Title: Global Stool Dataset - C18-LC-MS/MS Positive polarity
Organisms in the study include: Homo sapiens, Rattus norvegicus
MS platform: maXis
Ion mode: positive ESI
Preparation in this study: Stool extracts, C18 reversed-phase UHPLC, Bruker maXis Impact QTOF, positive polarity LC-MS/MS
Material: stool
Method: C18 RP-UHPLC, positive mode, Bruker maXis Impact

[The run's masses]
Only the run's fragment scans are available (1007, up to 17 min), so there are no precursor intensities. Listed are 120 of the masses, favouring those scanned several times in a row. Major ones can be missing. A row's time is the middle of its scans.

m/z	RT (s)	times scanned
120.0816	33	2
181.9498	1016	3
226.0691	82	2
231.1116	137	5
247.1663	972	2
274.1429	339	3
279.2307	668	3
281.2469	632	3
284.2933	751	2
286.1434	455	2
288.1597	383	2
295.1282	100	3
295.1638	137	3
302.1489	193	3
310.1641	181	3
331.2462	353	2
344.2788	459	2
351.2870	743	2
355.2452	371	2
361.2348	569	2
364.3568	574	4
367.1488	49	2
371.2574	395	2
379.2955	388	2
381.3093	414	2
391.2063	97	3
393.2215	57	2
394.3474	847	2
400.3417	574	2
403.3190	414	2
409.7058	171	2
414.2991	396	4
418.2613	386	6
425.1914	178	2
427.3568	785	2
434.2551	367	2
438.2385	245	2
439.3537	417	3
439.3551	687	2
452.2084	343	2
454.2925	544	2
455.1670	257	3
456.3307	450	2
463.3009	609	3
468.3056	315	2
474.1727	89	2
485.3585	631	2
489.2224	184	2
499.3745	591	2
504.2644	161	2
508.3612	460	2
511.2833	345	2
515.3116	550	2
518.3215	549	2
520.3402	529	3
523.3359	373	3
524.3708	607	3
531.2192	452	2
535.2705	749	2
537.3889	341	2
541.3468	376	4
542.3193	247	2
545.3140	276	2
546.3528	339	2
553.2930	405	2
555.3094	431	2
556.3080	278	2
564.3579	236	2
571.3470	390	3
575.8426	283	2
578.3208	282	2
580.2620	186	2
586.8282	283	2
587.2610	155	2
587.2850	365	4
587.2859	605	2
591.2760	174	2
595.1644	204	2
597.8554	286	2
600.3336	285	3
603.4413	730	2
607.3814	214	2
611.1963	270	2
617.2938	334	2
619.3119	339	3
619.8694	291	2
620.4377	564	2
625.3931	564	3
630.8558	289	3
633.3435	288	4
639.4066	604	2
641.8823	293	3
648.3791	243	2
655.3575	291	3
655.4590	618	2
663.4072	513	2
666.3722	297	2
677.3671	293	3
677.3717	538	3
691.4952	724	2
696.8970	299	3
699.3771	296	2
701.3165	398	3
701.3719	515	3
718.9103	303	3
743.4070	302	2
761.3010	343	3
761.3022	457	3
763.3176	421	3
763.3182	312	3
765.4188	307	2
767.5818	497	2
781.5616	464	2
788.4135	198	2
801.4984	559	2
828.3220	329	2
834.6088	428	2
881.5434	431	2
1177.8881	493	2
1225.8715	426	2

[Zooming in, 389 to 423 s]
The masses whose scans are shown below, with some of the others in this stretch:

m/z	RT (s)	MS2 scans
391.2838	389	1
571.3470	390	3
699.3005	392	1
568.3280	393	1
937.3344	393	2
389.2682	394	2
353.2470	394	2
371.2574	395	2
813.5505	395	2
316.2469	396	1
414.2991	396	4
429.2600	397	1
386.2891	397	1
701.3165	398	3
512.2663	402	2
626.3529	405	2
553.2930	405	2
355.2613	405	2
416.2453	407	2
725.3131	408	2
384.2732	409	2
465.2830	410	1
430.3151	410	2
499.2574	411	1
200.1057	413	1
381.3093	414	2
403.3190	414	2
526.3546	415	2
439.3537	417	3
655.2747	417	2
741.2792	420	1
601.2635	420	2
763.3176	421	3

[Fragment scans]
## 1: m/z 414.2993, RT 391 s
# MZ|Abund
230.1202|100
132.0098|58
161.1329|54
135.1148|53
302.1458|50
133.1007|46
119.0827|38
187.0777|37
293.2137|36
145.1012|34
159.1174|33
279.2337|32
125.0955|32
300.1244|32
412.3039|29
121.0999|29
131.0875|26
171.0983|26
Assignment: Best ion formula, uncertain: C26H40NO3+. Much of the strong signal is not assigned to this ion.

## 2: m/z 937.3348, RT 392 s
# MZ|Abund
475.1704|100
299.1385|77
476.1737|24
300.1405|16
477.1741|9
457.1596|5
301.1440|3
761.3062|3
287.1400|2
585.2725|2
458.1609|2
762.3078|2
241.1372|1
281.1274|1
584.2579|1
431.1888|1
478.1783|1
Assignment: [M+H]+ of C45H52N4O18; a weak lead is Bilirubin diglucuronide, C=CC1=C(C)C(=Cc2[nH]c(Cc3[nH]c(C=C4NC(=O)C(C)=C4C=C)c(C)c3CCC(=O)OC3OC(C(=O)O)C(O)C(O)C3O)c(CCC(=O)OC3OC(C(=O)O)C(O)C(O)C3O)c2C)NC1=O or something close to it. Class: Tetrapyrroles and derivatives.
Peak assignments:
  m/z 299.1385 C17H19N2O3+
Candidates for C45H52N4O18 [M+H]+, with the chance of each:
  Bilirubin diglucuronide, C=CC1=C(C)C(=Cc2[nH]c(Cc3[nH]c(C=C4NC(=O)C(C)=C4C=C)c(C)c3CCC(=O)OC3OC(C(=O)O)C(O)C(O)C3O)c(CCC(=O)OC3OC(C(=O)O)C(O)C(O)C3O)c2C)NC1=O: 0.30
  C=CC1=C(C)C(OC(=O)C2OC(O)C(O)C(O)C2O)=NC1=Cc1[nH]c(Cc2[nH]c(C=C3N=C(OC(=O)C4OC(O)C(O)C(O)C4O)C(C=C)=C3C)c(C)c2CCC(=O)O)c(CCC(=O)O)c1C: 0.04
  not listed: 0.66

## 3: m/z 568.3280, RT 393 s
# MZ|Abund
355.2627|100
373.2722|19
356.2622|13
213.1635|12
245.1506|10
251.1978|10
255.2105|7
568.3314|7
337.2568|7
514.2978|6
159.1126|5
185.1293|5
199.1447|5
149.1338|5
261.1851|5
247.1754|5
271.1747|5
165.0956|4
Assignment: Best ion formula, uncertain: C30H50NO7S+. A better scan would help confirm this.
Peak assignments:
  m/z 213.1635 C16H21+
  m/z 255.2105 C19H27+
  m/z 261.1851 C17H25O2+
  m/z 337.2568 C17H37O6+
  m/z 356.2622 C20H38NO2S+
  m/z 373.2722 C24H37O3+ (loss of C6H13NO4S)
  m/z 514.2978 C30H44NO4S+ (loss of 3 H2O)
  m/z 568.3314 precursor

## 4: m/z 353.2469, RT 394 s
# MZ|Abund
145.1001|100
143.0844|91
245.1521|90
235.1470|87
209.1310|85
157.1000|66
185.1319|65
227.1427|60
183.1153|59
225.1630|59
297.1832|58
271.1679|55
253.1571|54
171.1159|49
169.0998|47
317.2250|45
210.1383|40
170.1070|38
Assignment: The ion is C24H33O2+. Class: Steroids and steroid derivatives.
Peak assignments:
  m/z 143.0844 C11H11+
  m/z 145.1001 C11H13+
  m/z 157.1000 C12H13+ (loss of C12H20O2)
  m/z 169.0998 C13H13+ (loss of C11H20O2)
  m/z 171.1159 C13H15+ (loss of C11H18O2)
  m/z 183.1153 C14H15+ (loss of C10H18O2)
  m/z 185.1319 C14H17+ (loss of C10H16O2)
  m/z 209.1310 C16H17+ (loss of C8H16O2)
  m/z 210.1383 C16H18+•
  m/z 225.1630 C17H21+ (loss of C7H12O2)
  m/z 227.1427 C16H19O+ (loss of C8H14O)
  m/z 235.1470 C18H19+ (loss of C6H14O2)
  m/z 245.1521 C16H21O2+ (loss of C8H12)
  m/z 253.1571 C18H21O+ (loss of C6H12O)
  m/z 271.1679 C18H23O2+ (loss of C6H10)
  m/z 297.1832 C20H25O2+ (loss of C4H8)
  m/z 317.2250 C24H29+ (loss of 2 H2O)

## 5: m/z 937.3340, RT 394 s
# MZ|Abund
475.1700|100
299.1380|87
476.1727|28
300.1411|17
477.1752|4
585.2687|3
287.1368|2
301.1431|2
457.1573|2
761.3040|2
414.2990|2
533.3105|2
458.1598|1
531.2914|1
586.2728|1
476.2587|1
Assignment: [M+H]+ of C45H52N4O18; a weak lead is Bilirubin diglucuronide, C=CC1=C(C)C(=Cc2[nH]c(Cc3[nH]c(C=C4NC(=O)C(C)=C4C=C)c(C)c3CCC(=O)OC3OC(C(=O)O)C(O)C(O)C3O)c(CCC(=O)OC3OC(C(=O)O)C(O)C(O)C3O)c2C)NC1=O or something close to it. Class: Tetrapyrroles and derivatives.
Peak assignments:
  m/z 299.1380 C17H19N2O3+
Candidates for C45H52N4O18 [M+H]+, with the chance of each:
  Bilirubin diglucuronide, C=CC1=C(C)C(=Cc2[nH]c(Cc3[nH]c(C=C4NC(=O)C(C)=C4C=C)c(C)c3CCC(=O)OC3OC(C(=O)O)C(O)C(O)C3O)c(CCC(=O)OC3OC(C(=O)O)C(O)C(O)C3O)c2C)NC1=O: 0.30
  C=CC1=C(C)C(OC(=O)C2OC(O)C(O)C(O)C2O)=NC1=Cc1[nH]c(Cc2[nH]c(C=C3N=C(OC(=O)C4OC(O)C(O)C(O)C4O)C(C=C)=C3C)c(C)c2CCC(=O)O)c(CCC(=O)O)c1C: 0.04
  not listed: 0.66

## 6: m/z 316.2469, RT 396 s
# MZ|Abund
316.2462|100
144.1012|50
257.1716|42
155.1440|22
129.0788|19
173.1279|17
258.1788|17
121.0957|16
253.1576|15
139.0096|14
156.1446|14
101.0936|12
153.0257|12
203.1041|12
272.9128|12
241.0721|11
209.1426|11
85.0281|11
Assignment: Best ion formula, uncertain: C17H34NO4+.

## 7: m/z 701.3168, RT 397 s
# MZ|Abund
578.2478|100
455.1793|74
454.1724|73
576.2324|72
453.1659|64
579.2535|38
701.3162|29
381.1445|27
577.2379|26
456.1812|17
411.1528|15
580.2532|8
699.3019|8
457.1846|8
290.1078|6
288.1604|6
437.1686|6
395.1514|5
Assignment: Ion C38H45N4O9+, likely [M+H]+ of C38H44N4O9; structure open. Class: Tetrapyrroles and derivatives.
Peak assignments:
  m/z 411.1528 C22H23N2O6+
  m/z 437.1686 C24H25N2O6+
  m/z 454.1724 C27H24N3O4+
  m/z 455.1793 C24H27N2O7+
  m/z 701.3162 precursor
Candidates for C38H44N4O9 [M+H]+, with the chance of each:
  C=CC1=C(C)C(Cc2[nH]c(C3c4[nH]c(Cc5[nH]c(C=O)c(C)c5CCOC(=O)CC)c(C)c4C(=O)C3C(=O)OC)c(CCC(=O)O)c2C)NC1=O (in silico): 0.13
  not listed: 0.87

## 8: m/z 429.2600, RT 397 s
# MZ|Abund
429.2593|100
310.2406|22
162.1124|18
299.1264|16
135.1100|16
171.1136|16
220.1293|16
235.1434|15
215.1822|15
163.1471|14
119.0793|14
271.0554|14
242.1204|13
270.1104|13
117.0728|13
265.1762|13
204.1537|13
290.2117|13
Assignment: Best ion formula, uncertain: C24H38NaO5+. A better scan would help confirm this. Much of the strong signal is not assigned to this ion.

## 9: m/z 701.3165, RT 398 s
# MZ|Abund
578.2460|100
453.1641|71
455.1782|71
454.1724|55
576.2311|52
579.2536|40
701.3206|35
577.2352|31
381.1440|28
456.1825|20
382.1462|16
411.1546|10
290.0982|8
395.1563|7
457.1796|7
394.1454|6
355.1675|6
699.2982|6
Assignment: Ion C38H45N4O9+, likely [M+H]+ of C38H44N4O9; structure open. Class: Tetrapyrroles and derivatives.
Peak assignments:
  m/z 381.1440 C21H21N2O5+
  m/z 453.1641 C24H25N2O7+
  m/z 454.1724 C27H24N3O4+
  m/z 576.2311 C31H34N3O8+ (loss of C7H11NO)
  m/z 578.2460 C31H36N3O8+ (loss of C7H9NO)
  m/z 579.2536 C33H39O9+ (loss of C5H6N4)
  m/z 701.3206 precursor
Candidates for C38H44N4O9 [M+H]+, with the chance of each:
  C=CC1=C(C)C(Cc2[nH]c(C3c4[nH]c(Cc5[nH]c(C=O)c(C)c5CCOC(=O)CC)c(C)c4C(=O)C3C(=O)OC)c(CCC(=O)O)c2C)NC1=O (in silico): 0.13
  not listed: 0.87

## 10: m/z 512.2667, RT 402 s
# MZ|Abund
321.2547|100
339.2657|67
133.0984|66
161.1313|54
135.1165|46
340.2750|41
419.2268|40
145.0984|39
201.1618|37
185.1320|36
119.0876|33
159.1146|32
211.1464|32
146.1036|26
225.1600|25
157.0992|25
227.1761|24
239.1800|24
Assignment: Best ion formula, uncertain: C26H42NO7S+. Class: Steroids and steroid derivatives.
Peak assignments:
  m/z 119.0876 C6H15S+
  m/z 135.1165 C10H15+
  m/z 161.1313 C12H17+
  m/z 185.1320 C14H17+
  m/z 201.1618 C15H21+
  m/z 211.1464 C16H19+
  m/z 321.2547 C24H33+
  m/z 339.2657 C24H35O+ (loss of C2H7NO6S)
  m/z 340.2750 C24H36O+•
  m/z 419.2268 C23H33NO6+•
Candidates for C26H41NO7S [M+H]+, with the chance of each:
  CC(CCC(=O)NCC(=O)O)C1CCC2C3CC=C4CC(OS(=O)(=O)O)CCC4(C)C3CCC12C: 0.12
  not listed: 0.88

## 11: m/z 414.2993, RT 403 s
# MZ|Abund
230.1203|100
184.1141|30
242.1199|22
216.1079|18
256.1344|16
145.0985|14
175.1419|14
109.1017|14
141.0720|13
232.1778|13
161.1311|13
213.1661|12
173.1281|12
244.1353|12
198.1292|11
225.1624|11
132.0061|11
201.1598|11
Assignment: Best ion formula, uncertain: C26H40NO3+. A better scan would help confirm this. Much of the strong signal is not assigned to this ion.

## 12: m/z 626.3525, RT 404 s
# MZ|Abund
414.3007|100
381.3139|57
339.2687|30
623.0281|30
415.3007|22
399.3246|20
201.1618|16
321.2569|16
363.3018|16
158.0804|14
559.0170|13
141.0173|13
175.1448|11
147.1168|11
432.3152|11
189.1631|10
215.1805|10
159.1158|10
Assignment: Ion C32H52NO11+, likely [M+H]+ of C32H51NO11; structure open. Class: Steroids and steroid derivatives.
Peak assignments:
  m/z 141.0173 C6H5O4+
  m/z 147.1168 C11H15+
  m/z 158.0804 C7H12NO3+
  m/z 159.1158 C12H15+
  m/z 189.1631 C14H21+
  m/z 201.1618 C15H21+
  m/z 321.2569 C24H33+
  m/z 339.2687 C24H35O+
  m/z 363.3018 C27H39+
  m/z 381.3139 C27H41O+
  m/z 399.3246 C27H43O2+
  m/z 414.3007 C26H40NO3+
Candidates for C32H51NO11 [M+H]+, with the chance of each:
  Glycochenodeoxycholic acid 3-glucuronide, CC(CCC(=O)NCC(=O)O)C1CCC2C3C(O)CC4CC(OC5OC(C(=O)O)C(O)C(O)C5O)CCC4(C)C3CCC12C: 0.23
  CC(CCC(=O)NCC(=O)O)C1CCC2C3CCC4CC(OC5OC(C(=O)O)C(O)C(O)C5O)CCC4(C)C3CC(O)C12C (in silico): 0.13
  not listed: 0.64

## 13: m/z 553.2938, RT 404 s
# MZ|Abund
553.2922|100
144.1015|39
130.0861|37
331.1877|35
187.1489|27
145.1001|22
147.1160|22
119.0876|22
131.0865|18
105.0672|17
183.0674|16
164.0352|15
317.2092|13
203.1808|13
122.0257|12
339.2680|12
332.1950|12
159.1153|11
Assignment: Fragments with one fitting formula: 159.1153 C12H15+, 147.1160 C11H15+, 145.1001 C11H13+, 130.0861 C6H12NO2+.

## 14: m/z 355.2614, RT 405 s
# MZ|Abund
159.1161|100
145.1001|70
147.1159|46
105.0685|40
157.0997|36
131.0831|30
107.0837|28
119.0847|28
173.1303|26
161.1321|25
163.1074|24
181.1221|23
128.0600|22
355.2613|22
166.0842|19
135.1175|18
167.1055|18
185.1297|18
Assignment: Best ion formula, uncertain: C24H35O2+.

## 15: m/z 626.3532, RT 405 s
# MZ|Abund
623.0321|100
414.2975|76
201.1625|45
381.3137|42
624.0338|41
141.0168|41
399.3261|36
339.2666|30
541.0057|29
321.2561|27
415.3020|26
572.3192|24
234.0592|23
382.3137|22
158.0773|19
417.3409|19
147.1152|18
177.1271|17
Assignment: Best ion formula, uncertain: C32H52NO11+. Class: Steroids and steroid derivatives.
Peak assignments:
  m/z 141.0168 C6H5O4+
  m/z 147.1152 C11H15+
  m/z 177.1271 C12H17O+
  m/z 201.1625 C15H21+
  m/z 234.0592 C8H12NO7+
  m/z 321.2561 C24H33+
  m/z 339.2666 C24H35O+
  m/z 381.3137 C27H41O+
  m/z 399.3261 C27H43O2+
  m/z 414.2975 C26H40NO3+
  m/z 572.3192 C32H46NO8+ (loss of 3 H2O)
Candidates for C32H51NO11 [M+H]+, with the chance of each:
  Glycochenodeoxycholic acid 3-glucuronide, CC(CCC(=O)NCC(=O)O)C1CCC2C3C(O)CC4CC(OC5OC(C(=O)O)C(O)C(O)C5O)CCC4(C)C3CCC12C: 0.22
  CC(CCC(=O)NCC(=O)O)C1CCC2C3CCC4CC(OC5OC(C(=O)O)C(O)C(O)C5O)CCC4(C)C3CC(O)C12C (in silico): 0.05
  not listed: 0.73

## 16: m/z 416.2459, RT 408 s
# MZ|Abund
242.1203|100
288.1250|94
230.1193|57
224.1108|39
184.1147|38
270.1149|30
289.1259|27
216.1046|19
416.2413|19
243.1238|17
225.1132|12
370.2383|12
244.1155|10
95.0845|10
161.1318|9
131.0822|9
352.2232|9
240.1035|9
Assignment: Best ion formula, uncertain: C21H38NO5S+. A better scan would help confirm this.
Peak assignments:
  m/z 95.0845 C7H11+
  m/z 161.1318 C12H17+
  m/z 184.1147 C10H18NS+
  m/z 216.1046 C10H18NO2S+
  m/z 224.1108 C12H18NOS+ (loss of C9H20O4)
  m/z 230.1193 C11H20NO2S+ (loss of C10H18O3)
  m/z 240.1035 C12H18NO2S+ (loss of C9H20O3)
  m/z 242.1203 C12H20NO2S+ (loss of C9H18O3)
  m/z 244.1155 C11H18NO5+ (loss of C10H20S)
  m/z 270.1149 C13H20NO3S+ (loss of C8H18O2)
  m/z 288.1250 C13H22NO4S+ (loss of C8H16O)
  m/z 370.2383 C20H36NO3S+ (loss of CH2O2)
  m/z 416.2413 precursor

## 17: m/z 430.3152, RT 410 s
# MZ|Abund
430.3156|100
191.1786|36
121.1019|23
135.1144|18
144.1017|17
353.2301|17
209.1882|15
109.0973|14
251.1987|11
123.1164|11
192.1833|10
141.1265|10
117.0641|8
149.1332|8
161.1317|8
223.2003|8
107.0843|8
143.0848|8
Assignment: The ion is C23H44NO6+.

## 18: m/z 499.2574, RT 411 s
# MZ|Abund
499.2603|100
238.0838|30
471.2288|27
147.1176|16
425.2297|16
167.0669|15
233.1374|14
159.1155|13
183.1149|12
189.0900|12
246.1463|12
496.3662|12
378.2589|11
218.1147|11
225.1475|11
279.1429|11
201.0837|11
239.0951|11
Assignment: Fragments with one fitting formula: 159.1155 C12H15+.

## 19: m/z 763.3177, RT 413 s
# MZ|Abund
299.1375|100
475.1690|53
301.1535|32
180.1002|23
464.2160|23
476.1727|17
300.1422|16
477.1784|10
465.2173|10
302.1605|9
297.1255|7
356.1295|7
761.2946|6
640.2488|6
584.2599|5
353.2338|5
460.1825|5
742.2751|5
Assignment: Best ion formula, uncertain: C39H47N4O12+.
Peak assignments:
  m/z 180.1002 C10H14NO2+
  m/z 297.1255 C22H17O+
  m/z 299.1375 C17H19N2O3+
  m/z 301.1535 C17H21N2O3+
  m/z 356.1295 C11H22N3O10+
  m/z 464.2160 C26H30N3O5+
  m/z 475.1690 C23H27N2O9+

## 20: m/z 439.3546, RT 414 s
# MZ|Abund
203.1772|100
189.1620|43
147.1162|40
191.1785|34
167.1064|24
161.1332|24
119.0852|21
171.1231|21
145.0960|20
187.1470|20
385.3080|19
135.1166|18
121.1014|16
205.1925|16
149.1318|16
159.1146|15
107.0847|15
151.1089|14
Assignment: Likely Oleanolic acid, CC1(C)CCC2(C(=O)O)CCC3(C)C(=CCC4C5(C)CCC(O)C(C)(C)C5CCC43C)C2C1 or a close isomer (C30H48O3, [M+H-H2O]+).
Peak assignments:
  m/z 107.0847 C8H11+
  m/z 119.0852 C9H11+
  m/z 121.1014 C9H13+
  m/z 135.1166 C10H15+
  m/z 147.1162 C11H15+
  m/z 149.1318 C11H17+
  m/z 167.1064 C10H15O2+
  m/z 187.1470 C14H19+
  m/z 189.1620 C14H21+
  m/z 191.1785 C14H23+
  m/z 203.1772 C15H23+
  m/z 385.3080 C26H41O2+ (loss of C4H6)
Candidates for C30H48O3 [M+H-H2O]+, with the chance of each:
  Oleanolic acid, CC1(C)CCC2(C(=O)O)CCC3(C)C(=CCC4C5(C)CCC(O)C(C)(C)C5CCC43C)C2C1: 0.20
  Ursolic acid (Malol), CC1CC(C(=O)O)C2CCC3(C)C(=CCC4C5(C)CCC(O)C(C)(C)C5CCC43C)C2C1C: 0.08
  Oleanolic Acid (Caryophyllin), CC1(C)CC(C(=O)O)C2CCC3(C)C(=CCC4C5(C)CCC(O)C(C)(C)C5CCC43C)C2C1: 0.08
  Dulcioic acid, CC1C(C(=O)O)CCC2(C)CCC3(C)C(=CCC4C5(C)CCC(O)C(C)(C)C5CCC43C)C12: 0.06
  Ursolic acid, CC1CCC2(C(=O)O)CCC3(C)C(=CCC4C5(C)CCC(O)C(C)(C)C5CCC43C)C2C1C: 0.06
  not listed: 0.52

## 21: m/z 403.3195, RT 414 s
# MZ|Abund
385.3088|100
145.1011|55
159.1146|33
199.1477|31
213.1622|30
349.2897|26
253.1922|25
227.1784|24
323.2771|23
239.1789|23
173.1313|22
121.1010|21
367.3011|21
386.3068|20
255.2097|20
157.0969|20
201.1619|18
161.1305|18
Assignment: Ion C26H43O3+, likely [M+H-2H2O]+ of C26H46O5; structure open. Class: Steroids and steroid derivatives.
Peak assignments:
  m/z 121.1010 C9H13+
  m/z 145.1011 C11H13+
  m/z 173.1313 C13H17+
  m/z 199.1477 C15H19+
  m/z 201.1619 C15H21+
  m/z 213.1622 C16H21+ (loss of C10H22O3)
  m/z 227.1784 C17H23+ (loss of C9H20O3)
  m/z 255.2097 C19H27+ (loss of C7H16O3)
  m/z 385.3088 C26H41O2+ (loss of H2O)
Candidates for C26H46O5 [M+H-2H2O]+, with the chance of each:
  CC(O)C(O)CCC(C)C1CCC2C3C(O)CC4CC(O)CCC4(C)C3CC(O)C12C: 0.19
  CC(CCC(O)CCO)C1CCC2C3C(O)CC4CC(O)CCC4(C)C3CC(O)C12C: 0.13
  not listed: 0.68

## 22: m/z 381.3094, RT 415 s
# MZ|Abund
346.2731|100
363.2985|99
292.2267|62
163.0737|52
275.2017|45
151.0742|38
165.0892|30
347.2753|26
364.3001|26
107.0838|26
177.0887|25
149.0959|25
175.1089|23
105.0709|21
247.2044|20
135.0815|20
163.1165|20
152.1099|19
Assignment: Best ion formula, uncertain: C22H41N2O3+.
Peak assignments:
  m/z 149.0959 C10H13O+
  m/z 151.0742 C9H11O2+
  m/z 163.0737 C10H11O2+
  m/z 165.0892 C10H13O2+
  m/z 247.2044 C17H27O+ (loss of C5H14N2O2)
  m/z 292.2267 C18H30NO2+ (loss of C4H11NO)
  m/z 346.2731 C22H36NO2+ (loss of H2O + NH3)
  m/z 363.2985 C22H39N2O2+ (loss of H2O)

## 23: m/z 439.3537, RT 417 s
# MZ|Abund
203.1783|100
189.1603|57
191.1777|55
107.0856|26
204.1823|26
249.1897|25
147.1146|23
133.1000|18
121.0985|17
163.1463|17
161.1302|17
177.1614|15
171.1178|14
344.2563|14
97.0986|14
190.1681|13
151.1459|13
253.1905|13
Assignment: The ion is C30H47O2+. A better scan would help confirm this. Much of the strong signal is not assigned to this ion.

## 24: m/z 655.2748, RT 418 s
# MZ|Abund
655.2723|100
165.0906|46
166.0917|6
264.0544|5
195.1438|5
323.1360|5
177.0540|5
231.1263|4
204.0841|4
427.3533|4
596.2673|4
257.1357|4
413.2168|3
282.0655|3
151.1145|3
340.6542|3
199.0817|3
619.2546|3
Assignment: Best ion formula, uncertain: C36H39N4O8+.
Peak assignments:
  m/z 165.0906 C10H13O2+
  m/z 177.0540 C10H9O3+
  m/z 195.1438 C6H19N4O3+
  m/z 199.0817 C7H11N4O3+
  m/z 323.1360 C19H19N2O3+
  m/z 619.2546 C36H35N4O6+ (loss of 2 H2O)
  m/z 655.2723 precursor

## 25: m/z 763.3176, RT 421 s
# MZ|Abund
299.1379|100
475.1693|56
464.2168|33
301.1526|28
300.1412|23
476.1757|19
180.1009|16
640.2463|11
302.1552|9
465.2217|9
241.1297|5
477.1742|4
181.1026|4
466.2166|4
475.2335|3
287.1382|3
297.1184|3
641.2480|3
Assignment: Best ion formula, uncertain: C39H47N4O12+.
Peak assignments:
  m/z 180.1009 C10H14NO2+
  m/z 299.1379 C17H19N2O3+
  m/z 301.1526 C17H21N2O3+
  m/z 464.2168 C26H30N3O5+
  m/z 475.1693 C23H27N2O9+
  m/z 476.1757 C20H30NO12+
  m/z 640.2463 C32H38N3O11+ (loss of C7H9NO)

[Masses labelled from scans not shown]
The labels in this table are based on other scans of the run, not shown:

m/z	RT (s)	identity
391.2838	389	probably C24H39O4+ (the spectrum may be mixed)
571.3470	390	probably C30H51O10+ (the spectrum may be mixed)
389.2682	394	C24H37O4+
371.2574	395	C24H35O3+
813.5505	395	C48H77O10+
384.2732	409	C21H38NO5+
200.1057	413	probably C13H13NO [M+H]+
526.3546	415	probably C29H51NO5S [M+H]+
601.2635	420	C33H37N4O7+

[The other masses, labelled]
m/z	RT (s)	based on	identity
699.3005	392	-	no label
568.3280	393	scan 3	tentatively C30H50NO7S+
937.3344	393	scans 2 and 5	tentatively Bilirubin diglucuronide or an isomer, C45H52N4O18 [M+H]+
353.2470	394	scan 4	C24H33O2+
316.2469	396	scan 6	tentatively C17H34NO4+
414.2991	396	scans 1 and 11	tentatively C26H40NO3+ (the spectrum may be mixed)
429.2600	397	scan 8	tentatively C24H38NaO5+ (the spectrum may be mixed)
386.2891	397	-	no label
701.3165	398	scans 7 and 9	probably C38H44N4O9 [M+H]+
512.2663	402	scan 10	tentatively C26H42NO7S+
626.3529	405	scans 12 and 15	probably C32H51NO11 [M+H]+
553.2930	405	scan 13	no label
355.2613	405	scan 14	tentatively C24H35O2+
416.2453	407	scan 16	tentatively C21H38NO5S+
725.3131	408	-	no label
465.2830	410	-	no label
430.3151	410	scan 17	probably C23H44NO6+
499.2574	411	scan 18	no label
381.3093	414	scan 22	tentatively C22H41N2O3+
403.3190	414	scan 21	probably C26H46O5 [M+H-2H2O]+
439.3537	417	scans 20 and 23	likely Oleanolic acid or an isomer, C30H48O3 [M+H-H2O]+
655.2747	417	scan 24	tentatively C36H39N4O8+
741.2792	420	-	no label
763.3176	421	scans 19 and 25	tentatively C39H47N4O12+